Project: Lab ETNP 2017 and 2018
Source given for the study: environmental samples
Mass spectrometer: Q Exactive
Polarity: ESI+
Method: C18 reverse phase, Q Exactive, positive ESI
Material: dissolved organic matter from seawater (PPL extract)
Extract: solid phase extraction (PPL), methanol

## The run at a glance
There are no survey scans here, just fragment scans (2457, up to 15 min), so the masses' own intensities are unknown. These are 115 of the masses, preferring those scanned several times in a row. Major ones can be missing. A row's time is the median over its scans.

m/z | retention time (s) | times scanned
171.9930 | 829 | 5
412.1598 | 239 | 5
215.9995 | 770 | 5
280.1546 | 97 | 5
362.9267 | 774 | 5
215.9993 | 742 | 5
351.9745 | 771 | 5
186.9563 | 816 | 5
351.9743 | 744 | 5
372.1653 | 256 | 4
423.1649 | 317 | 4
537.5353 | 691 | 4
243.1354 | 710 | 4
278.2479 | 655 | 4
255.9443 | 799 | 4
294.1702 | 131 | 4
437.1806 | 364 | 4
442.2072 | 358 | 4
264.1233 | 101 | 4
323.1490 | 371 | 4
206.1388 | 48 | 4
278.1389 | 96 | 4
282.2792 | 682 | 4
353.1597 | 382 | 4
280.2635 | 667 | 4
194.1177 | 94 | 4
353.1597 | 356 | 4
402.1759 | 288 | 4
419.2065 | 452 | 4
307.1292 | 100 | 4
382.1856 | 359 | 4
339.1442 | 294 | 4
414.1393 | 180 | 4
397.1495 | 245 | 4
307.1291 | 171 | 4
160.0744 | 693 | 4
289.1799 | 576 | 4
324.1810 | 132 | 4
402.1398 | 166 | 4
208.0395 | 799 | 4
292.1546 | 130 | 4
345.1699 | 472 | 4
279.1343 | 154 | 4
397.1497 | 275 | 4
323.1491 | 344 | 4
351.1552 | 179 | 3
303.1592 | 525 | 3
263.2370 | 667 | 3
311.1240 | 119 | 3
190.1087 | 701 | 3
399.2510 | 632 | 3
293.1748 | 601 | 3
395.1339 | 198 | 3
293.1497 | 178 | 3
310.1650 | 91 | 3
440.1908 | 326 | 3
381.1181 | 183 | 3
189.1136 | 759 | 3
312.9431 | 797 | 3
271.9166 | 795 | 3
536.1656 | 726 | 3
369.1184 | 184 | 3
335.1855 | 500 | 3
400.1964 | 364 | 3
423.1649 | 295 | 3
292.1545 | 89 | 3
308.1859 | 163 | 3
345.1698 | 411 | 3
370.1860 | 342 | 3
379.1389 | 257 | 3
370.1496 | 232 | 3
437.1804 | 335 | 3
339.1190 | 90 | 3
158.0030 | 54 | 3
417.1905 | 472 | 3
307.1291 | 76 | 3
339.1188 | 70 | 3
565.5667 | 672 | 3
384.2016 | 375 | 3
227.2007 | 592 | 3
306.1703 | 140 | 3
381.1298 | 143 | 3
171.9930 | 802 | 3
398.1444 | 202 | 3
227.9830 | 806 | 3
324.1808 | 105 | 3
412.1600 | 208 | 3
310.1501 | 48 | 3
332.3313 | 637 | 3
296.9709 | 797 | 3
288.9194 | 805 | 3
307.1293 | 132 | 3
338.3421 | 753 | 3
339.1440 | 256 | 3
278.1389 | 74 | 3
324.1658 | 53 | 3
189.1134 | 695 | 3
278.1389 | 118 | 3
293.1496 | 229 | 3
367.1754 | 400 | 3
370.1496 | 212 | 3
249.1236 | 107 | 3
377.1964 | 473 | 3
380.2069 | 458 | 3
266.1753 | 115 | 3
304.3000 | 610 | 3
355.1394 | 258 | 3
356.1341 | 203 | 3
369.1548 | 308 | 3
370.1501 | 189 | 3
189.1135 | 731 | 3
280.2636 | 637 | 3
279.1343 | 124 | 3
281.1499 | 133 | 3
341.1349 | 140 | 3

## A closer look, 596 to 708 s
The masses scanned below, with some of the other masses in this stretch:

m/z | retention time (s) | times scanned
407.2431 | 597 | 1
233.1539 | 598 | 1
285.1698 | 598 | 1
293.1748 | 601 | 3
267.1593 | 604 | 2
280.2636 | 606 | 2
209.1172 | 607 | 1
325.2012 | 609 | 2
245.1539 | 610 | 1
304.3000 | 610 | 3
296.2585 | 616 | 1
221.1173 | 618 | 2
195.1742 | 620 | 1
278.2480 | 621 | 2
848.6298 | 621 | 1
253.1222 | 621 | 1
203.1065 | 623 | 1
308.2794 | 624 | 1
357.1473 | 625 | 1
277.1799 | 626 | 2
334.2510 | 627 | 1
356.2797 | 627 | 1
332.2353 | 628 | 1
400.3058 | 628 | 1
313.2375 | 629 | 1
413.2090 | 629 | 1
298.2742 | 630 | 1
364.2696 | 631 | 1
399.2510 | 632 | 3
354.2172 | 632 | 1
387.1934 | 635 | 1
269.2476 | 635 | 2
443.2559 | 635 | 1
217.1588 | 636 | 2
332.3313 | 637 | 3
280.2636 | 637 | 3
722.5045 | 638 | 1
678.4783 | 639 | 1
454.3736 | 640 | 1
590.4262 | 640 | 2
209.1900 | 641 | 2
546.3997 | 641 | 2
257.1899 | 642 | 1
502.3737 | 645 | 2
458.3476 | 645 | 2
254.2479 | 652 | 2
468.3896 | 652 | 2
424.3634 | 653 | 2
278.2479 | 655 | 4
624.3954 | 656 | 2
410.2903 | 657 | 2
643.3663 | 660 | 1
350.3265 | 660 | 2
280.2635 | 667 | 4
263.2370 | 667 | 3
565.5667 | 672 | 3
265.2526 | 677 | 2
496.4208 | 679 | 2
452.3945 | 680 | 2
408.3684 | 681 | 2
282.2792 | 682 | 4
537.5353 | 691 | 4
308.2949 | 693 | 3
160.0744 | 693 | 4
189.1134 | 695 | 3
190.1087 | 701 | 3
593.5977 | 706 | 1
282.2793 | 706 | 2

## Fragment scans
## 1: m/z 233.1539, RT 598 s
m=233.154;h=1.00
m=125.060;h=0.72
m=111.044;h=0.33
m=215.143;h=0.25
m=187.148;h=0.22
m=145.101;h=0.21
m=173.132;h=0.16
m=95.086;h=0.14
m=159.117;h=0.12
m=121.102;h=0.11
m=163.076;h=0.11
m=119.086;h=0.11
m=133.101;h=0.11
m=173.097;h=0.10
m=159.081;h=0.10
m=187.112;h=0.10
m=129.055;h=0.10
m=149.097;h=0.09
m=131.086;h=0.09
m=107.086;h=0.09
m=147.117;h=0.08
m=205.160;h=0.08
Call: Composition C15H21O2+; not identified further. Estimated probability 1.00.
Annotated peaks: 95.086 = C7H11+; 107.086 = C8H11+; 111.044 = C6H7O2+; 119.086 = C9H11+; 121.102 = C9H13+; 125.060 = C7H9O2+; 131.086 = C10H11+; 133.101 = C10H13+; 145.101 = C11H13+; 147.117 = C11H15+; 149.097 = C10H13O+; 159.081 = C11H11O+; 159.117 = C12H15+; 163.076 = C10H11O2+; 173.097 = C12H13O+; 173.132 = C13H17+; 187.112 = C13H15O+; 187.148 = C14H19+; 205.160 = C14H21O+; 215.143 = C15H19O+; 233.154 = C15H21O2+ (precursor)

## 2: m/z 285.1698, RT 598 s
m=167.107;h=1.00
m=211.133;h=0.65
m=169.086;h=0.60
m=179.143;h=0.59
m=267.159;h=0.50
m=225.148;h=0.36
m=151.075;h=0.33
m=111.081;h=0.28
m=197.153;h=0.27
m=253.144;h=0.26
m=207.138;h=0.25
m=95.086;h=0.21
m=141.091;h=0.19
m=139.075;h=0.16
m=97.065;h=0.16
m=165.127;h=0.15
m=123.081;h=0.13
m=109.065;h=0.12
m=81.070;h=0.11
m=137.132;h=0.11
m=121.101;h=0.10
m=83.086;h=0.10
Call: Composition C15H25O5+; not identified further. Estimated probability 0.99.
Annotated peaks: 81.070 = C6H9+; 83.086 = C6H11+; 95.086 = C7H11+; 97.065 = C6H9O+; 109.065 = C7H9O+; 111.081 = C7H11O+; 121.101 = C9H13+; 123.081 = C8H11O+; 137.132 = C10H17+; 139.075 = C8H11O2+; 141.091 = C8H13O2+; 151.075 = C9H11O2+; 165.127 = C11H17O+; 167.107 = C10H15O2+; 169.086 = C9H13O3+; 179.143 = C12H19O+; 197.153 = C12H21O2+; 207.138 = C13H19O2+; 211.133 = C12H19O3+; 225.148 = C13H21O3+; 253.144 = C14H21O4+; 267.159 = C15H23O4+

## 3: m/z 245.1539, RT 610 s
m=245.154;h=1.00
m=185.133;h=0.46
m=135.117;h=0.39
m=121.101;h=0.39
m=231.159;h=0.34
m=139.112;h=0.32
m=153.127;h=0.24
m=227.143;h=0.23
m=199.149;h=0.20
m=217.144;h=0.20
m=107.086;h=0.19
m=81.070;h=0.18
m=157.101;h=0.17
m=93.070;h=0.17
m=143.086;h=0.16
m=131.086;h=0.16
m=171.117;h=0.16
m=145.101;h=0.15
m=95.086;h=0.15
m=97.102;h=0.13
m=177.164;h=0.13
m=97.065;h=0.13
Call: Composition C16H21O2+; not identified further. Estimated probability 0.99.
Annotated peaks: 81.070 = C6H9+; 93.070 = C7H9+; 95.086 = C7H11+; 97.065 = C6H9O+; 97.102 = C7H13+; 107.086 = C8H11+; 121.101 = C9H13+; 131.086 = C10H11+; 135.117 = C10H15+; 139.112 = C9H15O+; 143.086 = C11H11+; 145.101 = C11H13+; 153.127 = C10H17O+; 157.101 = C12H13+; 171.117 = C13H15+; 185.133 = C14H17+; 199.149 = C15H19+; 227.143 = C16H19O+; 245.154 = C16H21O2+ (precursor)

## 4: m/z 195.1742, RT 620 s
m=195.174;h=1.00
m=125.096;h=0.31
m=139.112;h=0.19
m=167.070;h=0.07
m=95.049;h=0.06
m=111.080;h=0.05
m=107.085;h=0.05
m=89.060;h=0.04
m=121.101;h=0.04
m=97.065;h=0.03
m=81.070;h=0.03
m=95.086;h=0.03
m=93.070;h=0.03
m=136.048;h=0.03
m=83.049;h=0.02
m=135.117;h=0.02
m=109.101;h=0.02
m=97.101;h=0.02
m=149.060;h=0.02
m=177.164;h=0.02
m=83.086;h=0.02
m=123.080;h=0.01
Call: Ion C13H23O+, likely [M+H]+ of C13H22O; structure open. Estimated probability 0.97.
Annotated peaks: 81.070 = C6H9+; 83.049 = C5H7O+; 83.086 = C6H11+; 93.070 = C7H9+; 95.049 = C6H7O+; 95.086 = C7H11+; 97.065 = C6H9O+; 97.101 = C7H13+; 107.085 = C8H11+; 109.101 = C8H13+; 111.080 = C7H11O+; 121.101 = C9H13+; 123.080 = C8H11O+; 125.096 = C8H13O+; 135.117 = C10H15+; 139.112 = C9H15O+; 177.164 = C13H21+; 195.174 = C13H23O+ (precursor)

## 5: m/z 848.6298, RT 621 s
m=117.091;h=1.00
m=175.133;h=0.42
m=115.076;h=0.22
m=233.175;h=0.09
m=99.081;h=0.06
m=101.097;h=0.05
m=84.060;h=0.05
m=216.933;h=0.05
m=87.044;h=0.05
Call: [M+NH4]+ of C42H86O15, probably CC(O)COC(C)COC(C)COC(C)COC(C)COC(C)COC(C)COC(C)COC(C)COC(C)COC(C)COC(C)COC(C)COC(C)CO. Estimated probability 0.78. Likely class: Organooxygen compounds.
Chance of each structure for C42H86O15 [M+NH4]+: CC(O)COC(C)COC(C)COC(C)COC(C)COC(C)COC(C)COC(C)COC(C)COC(C)COC(C)COC(C)COC(C)COC(C)CO 0.78; not listed 0.22
Annotated peaks: 87.044 = C4H7O2+; 99.081 = C6H11O+; 101.097 = C6H13O+; 115.076 = C6H11O2+; 117.091 = C6H13O2+; 175.133 = C9H19O3+; 233.175 = C12H25O4+

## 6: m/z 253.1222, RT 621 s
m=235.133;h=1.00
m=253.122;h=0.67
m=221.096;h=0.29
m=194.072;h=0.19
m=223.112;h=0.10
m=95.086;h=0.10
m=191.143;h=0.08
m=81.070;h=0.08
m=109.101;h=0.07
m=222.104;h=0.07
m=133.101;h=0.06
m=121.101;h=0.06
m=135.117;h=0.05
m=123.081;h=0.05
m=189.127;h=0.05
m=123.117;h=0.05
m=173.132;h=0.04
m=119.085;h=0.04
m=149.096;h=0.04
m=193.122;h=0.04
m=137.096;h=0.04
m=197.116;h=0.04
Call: Composition C17H17O2+; not identified further. This scan alone may not settle the call.

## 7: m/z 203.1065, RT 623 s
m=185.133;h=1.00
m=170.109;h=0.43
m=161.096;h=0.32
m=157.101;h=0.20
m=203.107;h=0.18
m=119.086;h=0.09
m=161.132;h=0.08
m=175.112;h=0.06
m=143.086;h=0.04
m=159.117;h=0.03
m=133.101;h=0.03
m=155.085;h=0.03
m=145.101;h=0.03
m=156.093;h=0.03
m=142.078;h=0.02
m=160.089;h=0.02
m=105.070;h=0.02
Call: Composition C13H15O2+; not identified further.

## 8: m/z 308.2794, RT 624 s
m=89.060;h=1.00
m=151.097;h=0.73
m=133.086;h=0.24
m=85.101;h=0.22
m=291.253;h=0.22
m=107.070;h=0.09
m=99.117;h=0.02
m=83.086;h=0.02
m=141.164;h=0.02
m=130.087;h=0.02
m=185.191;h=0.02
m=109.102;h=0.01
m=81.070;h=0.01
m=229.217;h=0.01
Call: [M+NH4]+ of C16H34O4; a weak lead is 2-[2-(2-decoxyethoxy)ethoxy]ethanol, CCCCCCCCCCOCCOCCOCCO or something close to it. Estimated probability 0.56. Likely class: Organooxygen compounds.
Annotated peaks: 85.101 = C6H13+; 107.070 = C4H11O3+; 151.097 = C6H15O4+; 291.253 = C16H35O4+

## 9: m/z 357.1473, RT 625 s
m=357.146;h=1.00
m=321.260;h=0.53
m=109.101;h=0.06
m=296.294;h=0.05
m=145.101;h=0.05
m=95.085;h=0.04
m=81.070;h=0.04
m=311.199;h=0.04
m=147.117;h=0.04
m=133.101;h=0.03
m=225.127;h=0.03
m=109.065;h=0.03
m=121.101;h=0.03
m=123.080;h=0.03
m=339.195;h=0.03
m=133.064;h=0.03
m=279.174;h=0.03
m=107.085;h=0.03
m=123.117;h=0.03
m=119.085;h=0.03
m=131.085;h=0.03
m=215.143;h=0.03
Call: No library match. No formula scored well. Small ions: 147.117 C11H15+, 145.101 C11H13+, 133.101 C10H13+, 123.117 C9H15+, 123.080 C8H11O+, 121.101 C9H13+, 119.085 C9H11+, 109.101 C8H13+, 109.065 C7H9O+, 95.085 C7H11+, 81.070 C6H9+.

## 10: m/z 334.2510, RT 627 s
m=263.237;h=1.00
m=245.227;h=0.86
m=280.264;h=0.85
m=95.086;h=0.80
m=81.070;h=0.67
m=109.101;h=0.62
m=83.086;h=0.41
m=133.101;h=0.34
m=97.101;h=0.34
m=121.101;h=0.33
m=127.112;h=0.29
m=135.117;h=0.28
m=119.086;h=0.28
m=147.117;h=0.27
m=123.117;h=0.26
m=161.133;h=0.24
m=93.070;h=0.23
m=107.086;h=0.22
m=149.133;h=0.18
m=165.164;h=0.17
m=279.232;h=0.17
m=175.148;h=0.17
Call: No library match. No formula scored well. Small ions: 165.164 C12H21+, 161.133 C12H17+, 149.133 C11H17+, 147.117 C11H15+, 135.117 C10H15+, 133.101 C10H13+, 127.112 C8H15O+, 123.117 C9H15+, 121.101 C9H13+, 119.086 C9H11+, 109.101 C8H13+, 107.086 C8H11+, 97.101 C7H13+, 95.086 C7H11+, 93.070 C7H9+, 83.086 C6H11+, 81.070 C6H9+.

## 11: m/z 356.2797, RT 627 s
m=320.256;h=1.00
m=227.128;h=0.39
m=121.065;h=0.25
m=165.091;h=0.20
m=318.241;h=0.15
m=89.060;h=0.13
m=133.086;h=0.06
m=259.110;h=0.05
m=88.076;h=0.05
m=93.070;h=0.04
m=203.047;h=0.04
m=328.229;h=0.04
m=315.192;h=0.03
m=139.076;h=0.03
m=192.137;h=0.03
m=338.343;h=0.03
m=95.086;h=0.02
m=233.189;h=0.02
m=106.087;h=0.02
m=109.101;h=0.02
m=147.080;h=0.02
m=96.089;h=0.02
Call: Composition C20H38NO4+; not identified further.

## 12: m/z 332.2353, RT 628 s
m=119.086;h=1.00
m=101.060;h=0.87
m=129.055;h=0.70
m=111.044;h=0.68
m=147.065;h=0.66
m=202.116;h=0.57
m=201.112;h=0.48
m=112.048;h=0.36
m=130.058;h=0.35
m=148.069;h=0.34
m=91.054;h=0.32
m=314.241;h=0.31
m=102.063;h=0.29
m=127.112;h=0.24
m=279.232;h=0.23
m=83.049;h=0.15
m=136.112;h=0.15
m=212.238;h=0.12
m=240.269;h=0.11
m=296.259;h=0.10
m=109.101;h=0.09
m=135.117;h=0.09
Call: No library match. No formula scored well. Mass differences fit HCl to 296.259. Small ions: 136.112 C9H14N+, 135.117 C10H15+, 129.055 C6H9O3+, 127.112 C8H15O+, 119.086 C9H11+, 111.044 C6H7O2+, 109.101 C8H13+, 101.060 C5H9O2+, 91.054 C7H7+, 83.049 C5H7O+. Commonly read as 91.054 (benzyl or tropylium), though other structures fit.

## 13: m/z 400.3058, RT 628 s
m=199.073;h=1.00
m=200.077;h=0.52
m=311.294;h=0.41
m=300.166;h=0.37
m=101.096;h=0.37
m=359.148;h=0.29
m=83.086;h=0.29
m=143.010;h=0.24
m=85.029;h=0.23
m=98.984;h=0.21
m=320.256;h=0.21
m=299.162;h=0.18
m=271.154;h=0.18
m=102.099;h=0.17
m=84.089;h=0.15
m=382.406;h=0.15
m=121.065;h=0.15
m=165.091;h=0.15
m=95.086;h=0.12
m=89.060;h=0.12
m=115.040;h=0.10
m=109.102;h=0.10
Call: Ion C22H42NO5+, likely [M+NH4]+ of C22H38O5; structure open. Some main peaks are unassigned, so the spectrum may be mixed.

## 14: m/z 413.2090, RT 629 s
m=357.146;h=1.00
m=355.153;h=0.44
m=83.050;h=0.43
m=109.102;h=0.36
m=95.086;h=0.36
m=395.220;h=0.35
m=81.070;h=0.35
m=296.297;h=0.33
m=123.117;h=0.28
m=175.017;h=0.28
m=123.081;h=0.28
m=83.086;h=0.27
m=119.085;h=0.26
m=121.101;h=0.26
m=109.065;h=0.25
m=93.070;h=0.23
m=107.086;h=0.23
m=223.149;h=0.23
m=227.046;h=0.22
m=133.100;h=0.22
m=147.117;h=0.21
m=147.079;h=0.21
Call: Ion formula probably C23H34KO4+. Another ion of the same compound would help confirm this. Estimated probability 0.66.
Annotated peaks: 81.070 = C6H9+; 83.050 = C5H7O+; 83.086 = C6H11+; 93.070 = C7H9+; 95.086 = C7H11+; 107.086 = C8H11+; 109.065 = C7H9O+; 109.102 = C8H13+; 119.085 = C9H11+; 121.101 = C9H13+; 123.081 = C8H11O+; 123.117 = C9H15+; 133.100 = C10H13+; 147.117 = C11H15+; 175.017 = C8H8KO2+; 223.149 = C17H19+; 357.146 = C19H26KO4+

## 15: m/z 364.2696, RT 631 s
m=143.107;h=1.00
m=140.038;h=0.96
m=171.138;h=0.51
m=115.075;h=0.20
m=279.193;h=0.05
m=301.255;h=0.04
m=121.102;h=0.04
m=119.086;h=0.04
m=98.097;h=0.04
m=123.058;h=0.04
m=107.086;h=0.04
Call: Ion C18H38NO6+, likely [M+NH4]+ of C18H34O6; structure open. Estimated probability 0.84.
Annotated peaks: 115.075 = C6H11O2+; 143.107 = C8H15O2+; 171.138 = C10H19O2+

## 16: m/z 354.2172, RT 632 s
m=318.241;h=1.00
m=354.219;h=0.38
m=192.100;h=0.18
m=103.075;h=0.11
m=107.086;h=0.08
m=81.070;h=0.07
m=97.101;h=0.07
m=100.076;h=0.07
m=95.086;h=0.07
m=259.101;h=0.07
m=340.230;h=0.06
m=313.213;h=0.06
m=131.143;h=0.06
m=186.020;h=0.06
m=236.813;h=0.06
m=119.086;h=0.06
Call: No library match. No formula scored well. Mass differences fit HCl to 318.241. Small ions: 131.143 C8H19O+, 119.086 C9H11+, 107.086 C8H11+, 103.075 C5H11O2+, 100.076 C5H10NO+, 97.101 C7H13+, 81.070 C6H9+.

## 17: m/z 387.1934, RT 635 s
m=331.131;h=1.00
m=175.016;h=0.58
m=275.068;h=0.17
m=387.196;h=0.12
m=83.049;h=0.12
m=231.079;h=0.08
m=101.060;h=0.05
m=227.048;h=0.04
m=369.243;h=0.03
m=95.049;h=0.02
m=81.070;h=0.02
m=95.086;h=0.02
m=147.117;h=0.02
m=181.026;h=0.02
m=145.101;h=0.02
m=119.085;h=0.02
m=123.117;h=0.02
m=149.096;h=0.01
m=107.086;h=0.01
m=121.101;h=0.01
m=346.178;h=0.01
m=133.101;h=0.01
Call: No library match. Ranked ion formulas (unconfirmed): C19H32O6P+ 0.41. Mass differences fit C4H8 to 331.131. Small ions: 83.049 C5H7O+.

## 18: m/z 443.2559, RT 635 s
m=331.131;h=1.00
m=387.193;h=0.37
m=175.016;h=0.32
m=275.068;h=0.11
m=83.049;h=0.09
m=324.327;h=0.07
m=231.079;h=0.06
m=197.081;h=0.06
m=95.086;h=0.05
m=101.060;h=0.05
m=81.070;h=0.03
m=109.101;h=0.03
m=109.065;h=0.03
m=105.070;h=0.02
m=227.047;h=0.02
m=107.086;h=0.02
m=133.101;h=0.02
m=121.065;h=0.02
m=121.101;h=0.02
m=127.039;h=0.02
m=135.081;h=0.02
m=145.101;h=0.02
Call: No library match. Ranked ion formulas (unconfirmed): C23H40O6P+ 0.56. The first would be C23H39O6P as [M+H]+. Assuming C23H40O6P+: assigned ions: 387.193 C19H32O6P+, 331.131 C15H24O6P+, 275.068 C11H16O6P+, 231.079 C10H16O4P+, 175.016 C6H8O4P+, 101.060 C5H9O2+, 95.086 C7H11+, 83.049 C5H7O+. Mass differences fit C4H8 to 387.193.

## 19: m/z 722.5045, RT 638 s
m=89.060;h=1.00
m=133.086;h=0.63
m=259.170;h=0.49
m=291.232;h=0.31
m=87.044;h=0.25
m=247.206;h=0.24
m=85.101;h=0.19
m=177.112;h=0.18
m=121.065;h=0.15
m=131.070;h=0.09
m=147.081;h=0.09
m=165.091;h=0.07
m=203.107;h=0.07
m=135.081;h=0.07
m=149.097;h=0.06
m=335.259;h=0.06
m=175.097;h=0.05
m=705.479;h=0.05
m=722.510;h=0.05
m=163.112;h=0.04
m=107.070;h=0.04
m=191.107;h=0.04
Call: [M+NH4]+ of C37H68O12; a weak lead is CCCCCCCCCc1ccc(OCCOCCOCCOCCOCCOCCOCCOCCOCCOCCOCCO)cc1 or something close to it. Estimated probability 0.52. Likely class: Phenol ethers.
Chance of each structure for C37H68O12 [M+NH4]+: CCCCCCCCCc1ccc(OCCOCCOCCOCCOCCOCCOCCOCCOCCOCCOCCO)cc1 0.34; CCCCCCC(C)(C)c1ccc(OCCOCCOCCOCCOCCOCCOCCOCCOCCOCCOCCO)cc1 0.09; CCC(C)CCC(CC)c1ccc(OCCOCCOCCOCCOCCOCCOCCOCCOCCOCCOCCO)cc1 0.04; not listed 0.53
Annotated peaks: 85.101 = C6H13+; 87.044 = C4H7O2+; 89.060 = C4H9O2+; 121.065 = C8H9O+; 131.070 = C6H11O3+; 133.086 = C6H13O3+; 135.081 = C9H11O+; 147.081 = C10H11O+; 149.097 = C10H13O+; 163.112 = C11H15O+; 165.091 = C10H13O2+; 175.097 = C8H15O4+; 177.112 = C8H17O4+; 203.107 = C13H15O2+; 247.206 = C17H27O+; 259.170 = C17H23O2+; 291.232 = C19H31O2+; 335.259 = C21H35O3+; 705.479 = C37H69O12+; 722.510 = C37H72NO12+ (precursor)

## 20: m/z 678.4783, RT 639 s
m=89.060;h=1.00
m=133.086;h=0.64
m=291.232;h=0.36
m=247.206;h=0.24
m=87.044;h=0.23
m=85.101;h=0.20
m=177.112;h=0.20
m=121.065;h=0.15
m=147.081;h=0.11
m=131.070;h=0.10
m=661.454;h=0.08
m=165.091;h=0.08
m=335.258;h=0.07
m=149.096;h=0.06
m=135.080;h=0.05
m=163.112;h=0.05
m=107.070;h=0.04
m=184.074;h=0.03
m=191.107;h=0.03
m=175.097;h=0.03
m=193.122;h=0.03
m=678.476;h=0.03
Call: [M+NH4]+ of C35H64O11; a weak lead is CCCCCCCCCc1ccc(OCCOCCOCCOCCOCCOCCOCCOCCOCCOCCO)cc1 or something close to it. Estimated probability 0.52. Likely class: Phenol ethers.
Chance of each structure for C35H64O11 [M+NH4]+: CCCCCCCCCc1ccc(OCCOCCOCCOCCOCCOCCOCCOCCOCCOCCO)cc1 0.18; CCCCCCC(C)(C)c1ccc(OCCOCCOCCOCCOCCOCCOCCOCCOCCOCCO)cc1 0.14; CC(C)CC(C)CC(C)c1ccc(OCCOCCOCCOCCOCCOCCOCCOCCOCCOCCO)cc1 0.06; not listed 0.62
Annotated peaks: 85.101 = C6H13+; 87.044 = C4H7O2+; 89.060 = C4H9O2+; 121.065 = C8H9O+; 131.070 = C6H11O3+; 133.086 = C6H13O3+; 135.080 = C9H11O+; 147.081 = C10H11O+; 149.096 = C10H13O+; 163.112 = C11H15O+; 165.091 = C10H13O2+; 177.112 = C8H17O4+; 247.206 = C17H27O+; 291.232 = C19H31O2+; 335.258 = C21H35O3+; 661.454 = C35H65O11+; 678.476 = C35H68NO11+ (precursor)

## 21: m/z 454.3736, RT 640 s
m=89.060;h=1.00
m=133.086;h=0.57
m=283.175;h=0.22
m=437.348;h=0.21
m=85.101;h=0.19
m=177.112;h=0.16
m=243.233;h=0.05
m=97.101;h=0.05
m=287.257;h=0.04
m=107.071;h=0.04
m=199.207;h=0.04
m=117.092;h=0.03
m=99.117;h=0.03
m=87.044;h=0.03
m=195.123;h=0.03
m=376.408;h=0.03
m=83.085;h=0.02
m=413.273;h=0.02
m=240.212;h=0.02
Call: [M+NH4]+ of C23H48O7; a weak lead is CCCCCCCCCCCOCCOCCOCCOCCOCCOCCO or something close to it. Estimated probability 0.66. Likely class: Organooxygen compounds.
Annotated peaks: 85.101 = C6H13+; 89.060 = C4H9O2+; 97.101 = C7H13+; 107.071 = C4H11O3+; 133.086 = C6H13O3+; 177.112 = C8H17O4+; 243.233 = C15H31O2+; 283.175 = C12H27O7+; 437.348 = C23H49O7+

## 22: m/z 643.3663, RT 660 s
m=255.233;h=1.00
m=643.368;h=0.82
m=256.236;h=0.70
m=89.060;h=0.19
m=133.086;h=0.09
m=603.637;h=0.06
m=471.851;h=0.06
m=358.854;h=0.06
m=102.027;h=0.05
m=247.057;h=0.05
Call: Ion C31H56NaO12+, likely [M+Na]+ of C31H56O12; structure open. Estimated probability 0.91. Likely class: Saccharolipids. Another ion of the same compound would help confirm this.
Annotated peaks: 89.060 = C4H9O2+; 133.086 = C6H13O3+; 255.233 = C16H31O2+; 643.368 = C31H56NaO12+ (precursor)

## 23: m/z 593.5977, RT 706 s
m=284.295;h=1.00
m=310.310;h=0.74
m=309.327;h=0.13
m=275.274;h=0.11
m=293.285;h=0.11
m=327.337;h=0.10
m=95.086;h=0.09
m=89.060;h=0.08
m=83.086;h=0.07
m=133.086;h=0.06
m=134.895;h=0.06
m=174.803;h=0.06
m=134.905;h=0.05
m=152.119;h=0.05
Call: Ion C38H77N2O2+, likely [M+H]+ of C38H76N2O2; structure open. Estimated probability 0.91.
Annotated peaks: 83.086 = C6H11+; 95.086 = C7H11+; 275.274 = C20H35+; 284.295 = C18H38NO+; 293.285 = C20H37O+; 309.327 = C20H41N2+; 310.310 = C20H40NO+; 327.337 = C20H43N2O+

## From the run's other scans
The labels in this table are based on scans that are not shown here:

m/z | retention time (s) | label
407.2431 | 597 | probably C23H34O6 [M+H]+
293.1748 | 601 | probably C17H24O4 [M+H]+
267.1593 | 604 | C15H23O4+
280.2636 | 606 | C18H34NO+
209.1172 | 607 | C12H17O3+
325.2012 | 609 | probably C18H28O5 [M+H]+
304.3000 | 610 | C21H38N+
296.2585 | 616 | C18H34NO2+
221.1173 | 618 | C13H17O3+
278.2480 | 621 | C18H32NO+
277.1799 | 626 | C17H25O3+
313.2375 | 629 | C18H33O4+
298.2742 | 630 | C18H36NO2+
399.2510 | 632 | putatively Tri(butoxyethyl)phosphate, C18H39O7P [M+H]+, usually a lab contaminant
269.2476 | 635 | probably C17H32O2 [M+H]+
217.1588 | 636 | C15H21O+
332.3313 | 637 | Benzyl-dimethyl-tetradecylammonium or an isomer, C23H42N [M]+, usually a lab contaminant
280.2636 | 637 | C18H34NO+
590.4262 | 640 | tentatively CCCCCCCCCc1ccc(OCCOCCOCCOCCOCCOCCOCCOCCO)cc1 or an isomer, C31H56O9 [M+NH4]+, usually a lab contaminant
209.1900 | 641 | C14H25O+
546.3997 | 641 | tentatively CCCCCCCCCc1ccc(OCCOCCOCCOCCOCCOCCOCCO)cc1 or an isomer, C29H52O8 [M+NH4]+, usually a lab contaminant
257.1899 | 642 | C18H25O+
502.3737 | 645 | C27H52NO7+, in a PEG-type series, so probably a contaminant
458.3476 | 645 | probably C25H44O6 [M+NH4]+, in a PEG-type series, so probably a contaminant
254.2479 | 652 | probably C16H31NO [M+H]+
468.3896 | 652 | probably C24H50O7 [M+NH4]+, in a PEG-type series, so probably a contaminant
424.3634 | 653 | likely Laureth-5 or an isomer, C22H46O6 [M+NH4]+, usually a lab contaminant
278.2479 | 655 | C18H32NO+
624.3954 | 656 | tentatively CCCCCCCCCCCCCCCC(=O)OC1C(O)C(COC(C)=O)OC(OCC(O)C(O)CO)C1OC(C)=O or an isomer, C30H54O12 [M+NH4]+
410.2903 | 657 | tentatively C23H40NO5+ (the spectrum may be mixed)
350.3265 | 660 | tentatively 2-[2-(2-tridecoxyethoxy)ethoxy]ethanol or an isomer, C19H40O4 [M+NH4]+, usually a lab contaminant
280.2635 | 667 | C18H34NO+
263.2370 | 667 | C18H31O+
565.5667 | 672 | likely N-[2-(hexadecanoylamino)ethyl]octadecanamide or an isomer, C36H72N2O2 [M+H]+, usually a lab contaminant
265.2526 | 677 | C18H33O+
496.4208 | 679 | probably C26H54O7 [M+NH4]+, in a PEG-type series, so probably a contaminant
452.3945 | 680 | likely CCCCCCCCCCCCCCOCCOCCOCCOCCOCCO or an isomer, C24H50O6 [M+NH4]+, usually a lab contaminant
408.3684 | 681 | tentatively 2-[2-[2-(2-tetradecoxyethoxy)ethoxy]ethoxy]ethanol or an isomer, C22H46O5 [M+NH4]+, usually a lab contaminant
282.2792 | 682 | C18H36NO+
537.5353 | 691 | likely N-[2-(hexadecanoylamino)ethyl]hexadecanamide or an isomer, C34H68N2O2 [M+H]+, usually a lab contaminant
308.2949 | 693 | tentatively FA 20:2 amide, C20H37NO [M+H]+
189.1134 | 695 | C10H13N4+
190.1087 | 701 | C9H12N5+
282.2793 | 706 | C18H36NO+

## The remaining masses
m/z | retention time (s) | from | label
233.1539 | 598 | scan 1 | C15H21O2+
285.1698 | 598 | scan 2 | C15H25O5+
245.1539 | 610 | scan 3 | C16H21O2+
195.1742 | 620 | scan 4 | probably C13H22O [M+H]+
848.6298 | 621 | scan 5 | likely CC(O)COC(C)COC(C)COC(C)COC(C)COC(C)COC(C)COC(C)COC(C)COC(C)COC(C)COC(C)COC(C)COC(C)CO, C42H86O15 [M+NH4]+, usually a lab contaminant
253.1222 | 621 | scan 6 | probably C17H17O2+
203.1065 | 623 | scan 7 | probably C13H15O2+
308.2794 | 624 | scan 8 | tentatively 2-[2-(2-decoxyethoxy)ethoxy]ethanol or an isomer, C16H34O4 [M+NH4]+, usually a lab contaminant
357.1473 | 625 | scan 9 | unassigned
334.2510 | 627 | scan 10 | unassigned
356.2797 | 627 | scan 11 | probably C20H38NO4+
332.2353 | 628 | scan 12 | unassigned
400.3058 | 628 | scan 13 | probably C22H38O5 [M+NH4]+ (the spectrum may be mixed)
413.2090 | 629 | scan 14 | tentatively C23H34KO4+
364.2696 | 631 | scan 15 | probably C18H34O6 [M+NH4]+
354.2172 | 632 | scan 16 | unassigned
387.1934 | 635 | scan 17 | unassigned
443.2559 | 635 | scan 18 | unassigned
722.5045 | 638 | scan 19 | tentatively CCCCCCCCCc1ccc(OCCOCCOCCOCCOCCOCCOCCOCCOCCOCCOCCO)cc1 or an isomer, C37H68O12 [M+NH4]+, usually a lab contaminant
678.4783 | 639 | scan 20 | tentatively CCCCCCCCCc1ccc(OCCOCCOCCOCCOCCOCCOCCOCCOCCOCCO)cc1 or an isomer, C35H64O11 [M+NH4]+, usually a lab contaminant
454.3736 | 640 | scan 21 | tentatively CCCCCCCCCCCOCCOCCOCCOCCOCCOCCO or an isomer, C23H48O7 [M+NH4]+, usually a lab contaminant
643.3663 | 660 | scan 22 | probably C31H56O12 [M+Na]+
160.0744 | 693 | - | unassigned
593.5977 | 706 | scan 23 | probably C38H76N2O2 [M+H]+